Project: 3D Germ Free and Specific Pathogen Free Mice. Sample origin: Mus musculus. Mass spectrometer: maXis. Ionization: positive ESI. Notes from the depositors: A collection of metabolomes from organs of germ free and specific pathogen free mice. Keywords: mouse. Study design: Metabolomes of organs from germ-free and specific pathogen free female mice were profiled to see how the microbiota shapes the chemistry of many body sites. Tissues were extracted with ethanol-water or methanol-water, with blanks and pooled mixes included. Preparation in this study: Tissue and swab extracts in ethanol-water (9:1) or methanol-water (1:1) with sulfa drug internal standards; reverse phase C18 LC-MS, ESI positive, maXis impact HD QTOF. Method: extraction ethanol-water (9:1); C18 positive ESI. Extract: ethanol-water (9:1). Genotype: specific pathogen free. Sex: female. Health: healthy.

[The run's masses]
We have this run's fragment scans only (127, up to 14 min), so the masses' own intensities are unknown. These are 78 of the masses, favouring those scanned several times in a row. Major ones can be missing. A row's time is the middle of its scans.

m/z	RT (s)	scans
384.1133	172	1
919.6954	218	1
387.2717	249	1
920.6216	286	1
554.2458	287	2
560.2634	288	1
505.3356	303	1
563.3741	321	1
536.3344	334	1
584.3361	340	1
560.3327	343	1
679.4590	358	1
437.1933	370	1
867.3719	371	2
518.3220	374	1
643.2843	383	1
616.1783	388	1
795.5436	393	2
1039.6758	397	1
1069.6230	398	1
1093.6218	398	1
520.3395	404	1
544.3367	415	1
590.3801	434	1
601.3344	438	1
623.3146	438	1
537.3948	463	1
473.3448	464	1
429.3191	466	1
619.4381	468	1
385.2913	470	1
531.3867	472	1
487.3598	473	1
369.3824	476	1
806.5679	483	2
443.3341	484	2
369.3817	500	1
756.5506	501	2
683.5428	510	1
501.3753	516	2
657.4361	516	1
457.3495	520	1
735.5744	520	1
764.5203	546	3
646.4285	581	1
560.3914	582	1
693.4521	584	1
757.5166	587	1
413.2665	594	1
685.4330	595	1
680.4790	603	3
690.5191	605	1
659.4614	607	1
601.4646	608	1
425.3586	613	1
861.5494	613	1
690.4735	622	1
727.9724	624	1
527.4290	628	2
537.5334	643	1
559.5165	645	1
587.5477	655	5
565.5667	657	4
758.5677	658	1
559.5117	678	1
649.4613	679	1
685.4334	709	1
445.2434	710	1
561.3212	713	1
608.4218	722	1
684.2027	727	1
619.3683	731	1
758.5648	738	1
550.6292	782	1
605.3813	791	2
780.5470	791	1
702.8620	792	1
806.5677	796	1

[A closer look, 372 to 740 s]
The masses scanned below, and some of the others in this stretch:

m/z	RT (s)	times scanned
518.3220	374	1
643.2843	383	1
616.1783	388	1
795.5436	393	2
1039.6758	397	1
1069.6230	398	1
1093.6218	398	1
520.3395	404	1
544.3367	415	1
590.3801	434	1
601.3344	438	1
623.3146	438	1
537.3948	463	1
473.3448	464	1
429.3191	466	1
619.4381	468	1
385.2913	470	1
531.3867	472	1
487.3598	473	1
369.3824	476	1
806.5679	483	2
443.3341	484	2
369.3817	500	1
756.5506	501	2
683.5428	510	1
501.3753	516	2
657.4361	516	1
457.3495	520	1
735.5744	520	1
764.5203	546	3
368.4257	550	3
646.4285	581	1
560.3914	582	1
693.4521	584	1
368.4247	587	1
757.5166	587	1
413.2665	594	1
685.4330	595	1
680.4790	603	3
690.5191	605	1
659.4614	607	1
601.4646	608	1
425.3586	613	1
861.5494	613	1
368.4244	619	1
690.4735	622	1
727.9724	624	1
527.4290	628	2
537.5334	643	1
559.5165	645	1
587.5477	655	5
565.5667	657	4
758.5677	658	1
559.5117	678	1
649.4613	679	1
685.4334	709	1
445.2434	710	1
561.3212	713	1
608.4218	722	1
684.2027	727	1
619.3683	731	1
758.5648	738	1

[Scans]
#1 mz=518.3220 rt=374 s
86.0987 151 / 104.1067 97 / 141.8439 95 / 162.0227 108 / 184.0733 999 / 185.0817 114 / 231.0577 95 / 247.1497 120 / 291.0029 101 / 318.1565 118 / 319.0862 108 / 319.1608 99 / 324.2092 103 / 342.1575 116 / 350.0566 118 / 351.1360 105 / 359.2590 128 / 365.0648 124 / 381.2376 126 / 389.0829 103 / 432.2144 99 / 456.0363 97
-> lysophosphatidylcholine; LPC 18:3; C26H48NO7P; [M+H]+.
Annotated peaks: 104.1067: C5H14NO+ | 184.0733: C5H15NO4P+ | 185.0817: C9H13O4+ | 342.1575: C17H27O5P+• | 359.2590: C23H35O3+ | 432.2144: C20H35NO7P+ (loss of C6H14)

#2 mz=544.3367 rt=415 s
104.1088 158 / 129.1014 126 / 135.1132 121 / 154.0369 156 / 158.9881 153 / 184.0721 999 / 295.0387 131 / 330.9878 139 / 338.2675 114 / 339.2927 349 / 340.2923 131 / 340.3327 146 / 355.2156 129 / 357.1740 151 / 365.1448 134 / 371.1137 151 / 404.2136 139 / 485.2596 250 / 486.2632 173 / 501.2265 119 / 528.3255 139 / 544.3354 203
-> Tentative composition C26H52NNaO7P+. A better scan would help confirm this.

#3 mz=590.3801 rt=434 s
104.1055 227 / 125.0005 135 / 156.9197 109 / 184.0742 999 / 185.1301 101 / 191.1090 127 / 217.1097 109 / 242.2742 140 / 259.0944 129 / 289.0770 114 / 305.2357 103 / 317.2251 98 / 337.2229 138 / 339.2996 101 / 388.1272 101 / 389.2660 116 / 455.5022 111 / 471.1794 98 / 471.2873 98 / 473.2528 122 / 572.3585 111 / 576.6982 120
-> Probably PC 22:2, C30H56NO8P, as [M+H]+.

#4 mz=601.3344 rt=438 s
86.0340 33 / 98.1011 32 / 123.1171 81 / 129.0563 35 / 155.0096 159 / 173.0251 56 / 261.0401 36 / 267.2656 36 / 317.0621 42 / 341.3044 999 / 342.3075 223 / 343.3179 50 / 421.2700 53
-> Probably LPI 18:0, C27H53O12P, as [M+H]+.
Annotated peaks: 123.1171: C9H15+ | 155.0096: C3H8O5P+ | 317.0621: C9H18O10P+ | 341.3044: C21H41O3+ | 421.2700: C21H42O6P+

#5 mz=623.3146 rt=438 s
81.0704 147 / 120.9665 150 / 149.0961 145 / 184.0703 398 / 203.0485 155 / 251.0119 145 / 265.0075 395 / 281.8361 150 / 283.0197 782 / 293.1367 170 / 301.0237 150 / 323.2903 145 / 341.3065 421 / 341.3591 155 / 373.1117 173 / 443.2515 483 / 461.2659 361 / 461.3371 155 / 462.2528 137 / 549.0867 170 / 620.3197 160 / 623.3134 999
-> Comes out with scan 4, and the two masses fit one molecule, C27H53O12P, as [M+H]+ there and [M+Na]+ here. From this scan alone: Neutral losses: C6H12O6 to 443.2515. Small ions: 81.0704 C6H9+.

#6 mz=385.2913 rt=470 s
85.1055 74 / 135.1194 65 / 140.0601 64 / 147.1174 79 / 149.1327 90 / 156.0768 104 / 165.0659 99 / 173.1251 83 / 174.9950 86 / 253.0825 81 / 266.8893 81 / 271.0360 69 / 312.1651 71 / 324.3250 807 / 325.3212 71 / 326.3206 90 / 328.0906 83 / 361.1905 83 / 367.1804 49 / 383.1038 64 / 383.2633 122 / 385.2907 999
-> Small ions: 149.1327 C11H17+, 147.1174 C11H15+.

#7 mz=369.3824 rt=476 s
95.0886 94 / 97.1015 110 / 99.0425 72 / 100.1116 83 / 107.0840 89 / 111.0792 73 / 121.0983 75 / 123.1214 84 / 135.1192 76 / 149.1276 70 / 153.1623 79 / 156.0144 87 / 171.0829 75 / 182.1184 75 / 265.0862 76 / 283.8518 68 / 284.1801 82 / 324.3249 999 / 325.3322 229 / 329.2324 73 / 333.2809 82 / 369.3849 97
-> Tentative composition C23H49N2O+.
Chance of each structure for C23H48N2O [M+H]+: Stearamidopropyl dimethylamine, CCCCCCCCCCCCCCCCCC(=O)NCCCN(C)C, p=46% | N-[3-(dimethylamino)propyl]-16-methylheptadecanamide, CC(C)CCCCCCCCCCCCCCC(=O)NCCCN(C)C, p=7% | something else, p=47%
Annotated peaks: 97.1015: C7H13+ | 100.1116: C6H14N+ | 324.3249: C21H42NO+ (loss of C2H7N) | 369.3849: C23H49N2O+ (precursor)

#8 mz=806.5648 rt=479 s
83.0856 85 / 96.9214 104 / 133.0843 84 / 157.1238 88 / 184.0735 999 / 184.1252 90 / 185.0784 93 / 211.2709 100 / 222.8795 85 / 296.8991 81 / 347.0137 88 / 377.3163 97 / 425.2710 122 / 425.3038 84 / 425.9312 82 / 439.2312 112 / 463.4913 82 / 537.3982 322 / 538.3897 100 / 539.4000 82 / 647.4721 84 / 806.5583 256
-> Lipid: PC 38:6 (C46H80NO8P, [M+H]+).
Annotated peaks: 83.0856: C6H11+ | 184.0735: C5H15NO4P+ | 377.3163: C21H46O3P+

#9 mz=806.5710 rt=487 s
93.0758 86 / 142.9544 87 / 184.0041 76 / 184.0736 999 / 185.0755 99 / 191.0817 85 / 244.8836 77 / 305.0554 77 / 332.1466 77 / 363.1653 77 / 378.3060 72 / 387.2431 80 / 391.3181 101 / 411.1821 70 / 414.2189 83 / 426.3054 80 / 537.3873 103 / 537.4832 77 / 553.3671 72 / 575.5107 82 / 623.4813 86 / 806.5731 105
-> Level 3: PC 38:6 | C46H80NO8P | [M+H]+.
Annotated peaks: 184.0736: C5H15NO4P+ | 305.0554: C15H14O5P+ | 332.1466: C11H27NO8P+ | 414.2189: C24H33NO3P+ | 553.3671: C31H54O6P+ | 806.5731: C46H81NO8P+ (precursor)

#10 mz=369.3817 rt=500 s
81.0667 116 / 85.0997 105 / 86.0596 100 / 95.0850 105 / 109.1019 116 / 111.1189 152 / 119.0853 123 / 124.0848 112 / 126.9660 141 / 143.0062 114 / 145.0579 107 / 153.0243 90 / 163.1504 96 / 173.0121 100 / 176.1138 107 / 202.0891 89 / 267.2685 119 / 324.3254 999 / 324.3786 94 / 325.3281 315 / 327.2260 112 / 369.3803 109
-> Tentative composition C23H49N2O+. A better scan would help confirm this.
Chance of each structure for C23H48N2O [M+H]+: Stearamidopropyl dimethylamine, CCCCCCCCCCCCCCCCCC(=O)NCCCN(C)C, p=33% | N-[3-(dimethylamino)propyl]-16-methylheptadecanamide, CC(C)CCCCCCCCCCCCCCC(=O)NCCCN(C)C, p=9% | N-[1-(dimethylamino)propan-2-yl]octadecanamide, CCCCCCCCCCCCCCCCCC(=O)NC(C)CN(C)C, p=4% | something else, p=54%
Annotated peaks: 86.0596: C4H8NO+ | 95.0850: C7H11+ | 109.1019: C8H13+ | 119.0853: C9H11+ | 267.2685: C18H35O+ | 324.3254: C21H42NO+ (loss of C2H7N) | 369.3803: C23H49N2O+ (precursor)

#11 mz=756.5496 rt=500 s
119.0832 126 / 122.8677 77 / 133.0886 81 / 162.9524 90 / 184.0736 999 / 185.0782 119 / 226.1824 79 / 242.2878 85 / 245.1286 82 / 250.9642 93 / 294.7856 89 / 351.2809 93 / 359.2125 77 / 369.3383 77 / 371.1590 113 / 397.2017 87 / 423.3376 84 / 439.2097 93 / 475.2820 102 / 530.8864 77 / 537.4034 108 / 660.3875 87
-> [M+H]+ of PC 34:3, C42H78NO8P (rule-based lipid annotation).
Annotated peaks: 184.0736: C5H15NO4P+ | 245.1286: C12H22O3P+ | 397.2017: C24H29O5+ | 475.2820: C24H44O7P+

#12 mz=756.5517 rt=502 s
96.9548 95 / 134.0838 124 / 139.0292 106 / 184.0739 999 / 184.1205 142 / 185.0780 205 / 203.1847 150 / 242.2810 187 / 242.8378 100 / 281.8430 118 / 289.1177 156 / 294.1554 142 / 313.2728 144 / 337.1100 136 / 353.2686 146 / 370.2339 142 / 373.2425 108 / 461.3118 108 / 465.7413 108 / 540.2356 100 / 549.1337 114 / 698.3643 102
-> PC 34:3, C42H78NO8P, [M+H]+; phosphatidylcholine by its class-specific fragments.
Annotated peaks: 184.0739: C5H15NO4P+ | 313.2728: C19H37O3+ | 353.2686: C21H37O4+ | 370.2339: C16H37NO6P+

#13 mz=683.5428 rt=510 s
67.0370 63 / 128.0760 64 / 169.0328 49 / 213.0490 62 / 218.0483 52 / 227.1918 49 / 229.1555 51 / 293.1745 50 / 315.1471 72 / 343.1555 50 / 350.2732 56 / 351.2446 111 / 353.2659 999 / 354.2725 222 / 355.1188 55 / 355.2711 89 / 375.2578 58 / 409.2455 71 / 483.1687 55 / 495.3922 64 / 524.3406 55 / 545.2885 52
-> Ion formula C38H76NaO8+; adduct and structure open. A better scan would help confirm this.
Annotated peaks: 293.1745: C17H25O4+ | 353.2659: C19H38NaO4+ | 495.3922: C26H55O8+

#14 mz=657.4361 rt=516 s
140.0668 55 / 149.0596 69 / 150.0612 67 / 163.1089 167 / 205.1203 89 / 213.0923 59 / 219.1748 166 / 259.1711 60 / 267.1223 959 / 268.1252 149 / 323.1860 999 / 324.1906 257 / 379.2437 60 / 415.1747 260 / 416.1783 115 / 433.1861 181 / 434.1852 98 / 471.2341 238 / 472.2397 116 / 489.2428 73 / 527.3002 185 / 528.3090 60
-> [M+H]+ of C39H60O8; best candidate, uncertain: CC(C)(C)c1cc(CCC(=O)OCC(CO)(CO)COC(=O)CCc2cc(C(C)(C)C)c(O)c(C(C)(C)C)c2)cc(C(C)(C)C)c1O. Class: Benzene and substituted derivatives.
Chance of each structure for C39H60O8 [M+H]+: CC(C)(C)c1cc(CCC(=O)OCC(CO)(CO)COC(=O)CCc2cc(C(C)(C)C)c(O)c(C(C)(C)C)c2)cc(C(C)(C)C)c1O, p=63% | CC(C)(C)c1cc(CCC(=O)OCC(C)(COC(=O)CCc2cc(C(C)(C)C)c(O)c(C(C)(C)C)c2)C(O)O)cc(C(C)(C)C)c1O, p=7% | something else, p=30%
Annotated peaks: 149.0596: C9H9O2+ | 213.0923: C14H13O2+ | 219.1748: C15H23O+ | 267.1223: C14H19O5+ | 323.1860: C18H27O5+ | 415.1747: C23H27O7+ | 433.1861: C23H29O8+ | 527.3002: C31H43O7+

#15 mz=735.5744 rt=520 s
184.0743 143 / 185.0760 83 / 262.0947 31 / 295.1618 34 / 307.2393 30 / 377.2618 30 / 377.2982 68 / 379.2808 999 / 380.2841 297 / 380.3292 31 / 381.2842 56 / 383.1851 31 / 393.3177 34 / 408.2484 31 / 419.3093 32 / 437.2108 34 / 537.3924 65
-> Tentative composition C42H80NaO8+.
Annotated peaks: 379.2808: C21H40NaO4+ | 381.2842: C19H41O7+

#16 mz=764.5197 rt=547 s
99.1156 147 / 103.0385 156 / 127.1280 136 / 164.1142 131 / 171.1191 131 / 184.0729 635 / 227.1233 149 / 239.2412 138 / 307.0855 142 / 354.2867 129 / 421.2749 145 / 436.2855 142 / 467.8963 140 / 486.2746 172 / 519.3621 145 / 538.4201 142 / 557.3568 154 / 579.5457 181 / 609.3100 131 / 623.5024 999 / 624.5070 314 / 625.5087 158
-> Tentative composition C43H75NO8P+. Class: Glycerophospholipids.
Annotated peaks: 103.0385: C4H7O3+ | 184.0729: C5H15NO4P+ | 307.0855: C18H13NO4+• | 421.2749: C24H40NO3P+• | 486.2746: C25H43O7P+• | 519.3621: C31H52O4P+ | 557.3568: C30H54O7P+ | 623.5024: C41H67O4+

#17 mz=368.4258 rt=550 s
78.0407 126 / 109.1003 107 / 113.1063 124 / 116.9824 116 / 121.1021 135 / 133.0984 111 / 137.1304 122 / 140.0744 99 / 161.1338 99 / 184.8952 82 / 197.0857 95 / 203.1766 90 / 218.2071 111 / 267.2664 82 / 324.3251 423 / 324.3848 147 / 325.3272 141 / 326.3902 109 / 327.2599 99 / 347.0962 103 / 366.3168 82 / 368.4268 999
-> Tentative composition C25H54N+. A better scan would help confirm this.

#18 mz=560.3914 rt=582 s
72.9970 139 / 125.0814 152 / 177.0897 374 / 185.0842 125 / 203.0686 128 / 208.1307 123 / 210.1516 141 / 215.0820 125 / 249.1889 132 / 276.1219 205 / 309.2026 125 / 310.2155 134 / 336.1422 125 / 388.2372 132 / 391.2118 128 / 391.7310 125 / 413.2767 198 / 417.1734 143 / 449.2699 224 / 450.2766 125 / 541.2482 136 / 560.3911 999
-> Tentative composition C31H55NNaO6+. A better scan would help confirm this.

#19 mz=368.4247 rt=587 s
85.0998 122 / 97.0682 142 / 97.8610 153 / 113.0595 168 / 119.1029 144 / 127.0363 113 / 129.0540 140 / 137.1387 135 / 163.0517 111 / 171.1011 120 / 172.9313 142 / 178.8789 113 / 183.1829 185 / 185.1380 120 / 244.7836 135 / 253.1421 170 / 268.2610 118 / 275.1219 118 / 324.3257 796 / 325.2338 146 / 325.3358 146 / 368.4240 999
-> Tentative composition C25H54N+. Much of the strong signal is not assigned to this ion.

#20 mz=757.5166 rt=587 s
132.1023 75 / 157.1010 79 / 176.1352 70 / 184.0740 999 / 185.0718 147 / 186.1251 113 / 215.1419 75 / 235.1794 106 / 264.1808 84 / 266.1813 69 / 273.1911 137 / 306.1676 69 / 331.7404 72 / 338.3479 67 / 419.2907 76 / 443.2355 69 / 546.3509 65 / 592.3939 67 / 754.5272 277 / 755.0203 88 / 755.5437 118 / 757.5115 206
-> Small ions: 157.1010 C12H13+, 132.1023 C6H14NO2+.

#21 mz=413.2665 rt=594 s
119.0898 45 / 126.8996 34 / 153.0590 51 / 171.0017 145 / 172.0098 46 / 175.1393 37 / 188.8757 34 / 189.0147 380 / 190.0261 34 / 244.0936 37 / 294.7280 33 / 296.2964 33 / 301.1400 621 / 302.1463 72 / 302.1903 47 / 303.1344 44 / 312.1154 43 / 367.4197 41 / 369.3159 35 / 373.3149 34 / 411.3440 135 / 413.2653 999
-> [M+Na]+ of C24H38O4; a weak lead is Diisooctyl phthalate, CC(C)CCCCCOC(=O)c1ccccc1C(=O)OCCCCCC(C)C or something close to it. Class: Benzene and substituted derivatives.
Annotated peaks: 189.0147: C8H6NaO4+ | 301.1400: C16H22NaO4+ | 413.2653: C24H38NaO4+ (precursor)

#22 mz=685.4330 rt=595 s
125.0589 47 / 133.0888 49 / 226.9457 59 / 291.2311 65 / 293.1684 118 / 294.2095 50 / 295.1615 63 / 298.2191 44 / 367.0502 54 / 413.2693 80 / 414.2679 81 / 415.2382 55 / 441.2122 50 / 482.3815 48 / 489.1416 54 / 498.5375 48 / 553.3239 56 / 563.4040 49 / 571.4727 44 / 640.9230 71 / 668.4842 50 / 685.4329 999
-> Tentative composition C42H63NaO4P+. Another ion of the same compound would help confirm this.

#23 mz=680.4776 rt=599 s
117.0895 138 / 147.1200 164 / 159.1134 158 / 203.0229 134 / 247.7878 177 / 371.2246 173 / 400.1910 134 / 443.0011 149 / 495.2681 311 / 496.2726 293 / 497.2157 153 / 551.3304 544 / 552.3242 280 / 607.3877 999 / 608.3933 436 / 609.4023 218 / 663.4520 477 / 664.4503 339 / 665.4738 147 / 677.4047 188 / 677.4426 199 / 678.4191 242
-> Tentative composition C42H67NO4P+.

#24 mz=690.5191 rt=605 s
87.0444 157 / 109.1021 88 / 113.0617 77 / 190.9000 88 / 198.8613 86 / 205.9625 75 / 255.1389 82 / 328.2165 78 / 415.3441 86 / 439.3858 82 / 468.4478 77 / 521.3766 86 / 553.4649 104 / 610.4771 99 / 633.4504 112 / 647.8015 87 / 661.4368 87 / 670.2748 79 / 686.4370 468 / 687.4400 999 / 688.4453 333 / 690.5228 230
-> Small ions: 109.1021 C8H13+, 87.0444 C4H7O2+.

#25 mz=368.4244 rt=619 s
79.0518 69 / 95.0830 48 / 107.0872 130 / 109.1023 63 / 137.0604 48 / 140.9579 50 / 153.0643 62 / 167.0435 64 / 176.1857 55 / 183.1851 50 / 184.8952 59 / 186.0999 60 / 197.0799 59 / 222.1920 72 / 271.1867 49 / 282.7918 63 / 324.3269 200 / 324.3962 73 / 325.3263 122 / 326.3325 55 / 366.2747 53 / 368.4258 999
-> Tentative composition C25H54N+.

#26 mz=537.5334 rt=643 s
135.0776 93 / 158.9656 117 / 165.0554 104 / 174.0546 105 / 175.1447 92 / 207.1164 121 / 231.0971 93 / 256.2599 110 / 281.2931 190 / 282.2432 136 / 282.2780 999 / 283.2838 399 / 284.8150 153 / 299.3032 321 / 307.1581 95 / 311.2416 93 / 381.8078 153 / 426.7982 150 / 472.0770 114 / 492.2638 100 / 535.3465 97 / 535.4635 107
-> Tentative composition C34H69N2O2+.

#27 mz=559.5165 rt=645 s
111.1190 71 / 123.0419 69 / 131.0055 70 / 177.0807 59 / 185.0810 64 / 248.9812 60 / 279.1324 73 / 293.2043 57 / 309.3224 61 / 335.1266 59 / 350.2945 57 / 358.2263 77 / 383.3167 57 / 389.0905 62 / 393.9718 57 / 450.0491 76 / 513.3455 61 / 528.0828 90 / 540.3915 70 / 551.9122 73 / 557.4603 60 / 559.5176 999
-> Tentative composition C34H68N2NaO2+. Another ion of the same compound would help confirm this.

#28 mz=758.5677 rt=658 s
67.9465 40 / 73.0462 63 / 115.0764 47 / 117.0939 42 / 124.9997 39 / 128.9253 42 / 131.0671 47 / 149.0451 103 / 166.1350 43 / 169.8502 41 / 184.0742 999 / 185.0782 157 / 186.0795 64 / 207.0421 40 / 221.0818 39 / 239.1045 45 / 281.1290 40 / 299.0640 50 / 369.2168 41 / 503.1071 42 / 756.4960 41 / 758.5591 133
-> Level 3: PC 34:2 | C42H80NO8P | [M+H]+.
Annotated peaks: 149.0451: C5H9O5+ | 184.0742: C5H15NO4P+ | 207.0421: C7H12O5P+ | 239.1045: C9H20O5P+ | 281.1290: C15H22O3P+ | 369.2168: C20H34O4P+

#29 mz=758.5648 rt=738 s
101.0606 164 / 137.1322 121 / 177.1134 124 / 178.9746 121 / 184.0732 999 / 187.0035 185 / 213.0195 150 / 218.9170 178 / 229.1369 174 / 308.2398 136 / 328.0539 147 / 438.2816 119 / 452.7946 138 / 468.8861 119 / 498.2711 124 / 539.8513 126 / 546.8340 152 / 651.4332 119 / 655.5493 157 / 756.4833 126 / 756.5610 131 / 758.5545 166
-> Lipid: PC 34:2 (C42H80NO8P, [M+H]+).
Annotated peaks: 101.0606: C5H9O2+ | 137.1322: C10H17+ | 178.9746: C4H4O6P+ | 184.0732: C5H15NO4P+

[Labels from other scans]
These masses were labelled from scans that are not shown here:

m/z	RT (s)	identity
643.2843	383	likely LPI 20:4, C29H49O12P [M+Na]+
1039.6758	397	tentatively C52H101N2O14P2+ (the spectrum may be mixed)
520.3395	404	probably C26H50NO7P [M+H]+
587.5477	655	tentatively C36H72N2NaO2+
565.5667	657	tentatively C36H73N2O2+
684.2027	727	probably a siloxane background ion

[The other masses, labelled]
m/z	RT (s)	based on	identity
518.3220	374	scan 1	LPC 18:3, C26H48NO7P [M+H]+
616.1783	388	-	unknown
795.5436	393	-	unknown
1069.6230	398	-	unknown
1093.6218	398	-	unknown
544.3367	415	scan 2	tentatively C26H52NNaO7P+
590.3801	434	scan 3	likely PC 22:2, C30H56NO8P [M+H]+
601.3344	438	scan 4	likely LPI 18:0, C27H53O12P [M+H]+
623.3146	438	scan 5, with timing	probably [M+Na]+ of the molecule that gives 601.3344 (likely LPI 18:0)
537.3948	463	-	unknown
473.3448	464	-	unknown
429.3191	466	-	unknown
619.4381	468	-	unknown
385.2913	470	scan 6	unknown
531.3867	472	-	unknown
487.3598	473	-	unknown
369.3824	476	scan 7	tentatively C23H49N2O+
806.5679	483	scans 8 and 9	PC 38:6, C46H80NO8P [M+H]+
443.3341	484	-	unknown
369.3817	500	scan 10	tentatively C23H49N2O+
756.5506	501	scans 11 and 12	PC 34:3, C42H78NO8P [M+H]+
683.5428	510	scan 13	probably C38H76NaO8+
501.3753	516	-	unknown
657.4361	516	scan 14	tentatively CC(C)(C)c1cc(CCC(=O)OCC(CO)(CO)COC(=O)CCc2cc(C(C)(C)C)c(O)c(C(C)(C)C)c2)cc(C(C)(C)C)c1O, C39H60O8 [M+H]+, usually a lab contaminant
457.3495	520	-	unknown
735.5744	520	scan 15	tentatively C42H80NaO8+
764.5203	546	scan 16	tentatively C43H75NO8P+
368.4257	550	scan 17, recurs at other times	tentatively C25H54N+ (perhaps background, or a peak's tail)
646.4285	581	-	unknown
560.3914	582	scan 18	tentatively C31H55NNaO6+
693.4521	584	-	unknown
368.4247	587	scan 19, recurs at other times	tentatively C25H54N+ (the spectrum may be mixed) (perhaps background, or a peak's tail)
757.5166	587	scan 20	unknown
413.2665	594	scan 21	tentatively Diisooctyl phthalate or an isomer, C24H38O4 [M+Na]+, usually a lab contaminant
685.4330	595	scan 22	tentatively C42H63NaO4P+
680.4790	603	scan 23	tentatively C42H67NO4P+
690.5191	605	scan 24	unknown
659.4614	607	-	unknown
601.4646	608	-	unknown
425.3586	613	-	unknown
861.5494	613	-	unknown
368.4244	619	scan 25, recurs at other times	tentatively C25H54N+ (perhaps background, or a peak's tail)
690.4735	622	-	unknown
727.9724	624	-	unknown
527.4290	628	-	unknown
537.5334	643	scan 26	tentatively C34H69N2O2+
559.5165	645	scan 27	tentatively C34H68N2NaO2+
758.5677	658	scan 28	PC 34:2, C42H80NO8P [M+H]+
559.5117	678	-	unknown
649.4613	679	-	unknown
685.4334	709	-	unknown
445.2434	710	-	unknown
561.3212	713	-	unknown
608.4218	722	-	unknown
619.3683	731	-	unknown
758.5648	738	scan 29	PC 34:2, C42H80NO8P [M+H]+

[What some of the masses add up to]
- At 438 s, 2 masses probably come from one molecule, likely LPI 18:0 (C27H53O12P): 601.3344 [M+H]+ and 623.3146 [M+Na]+.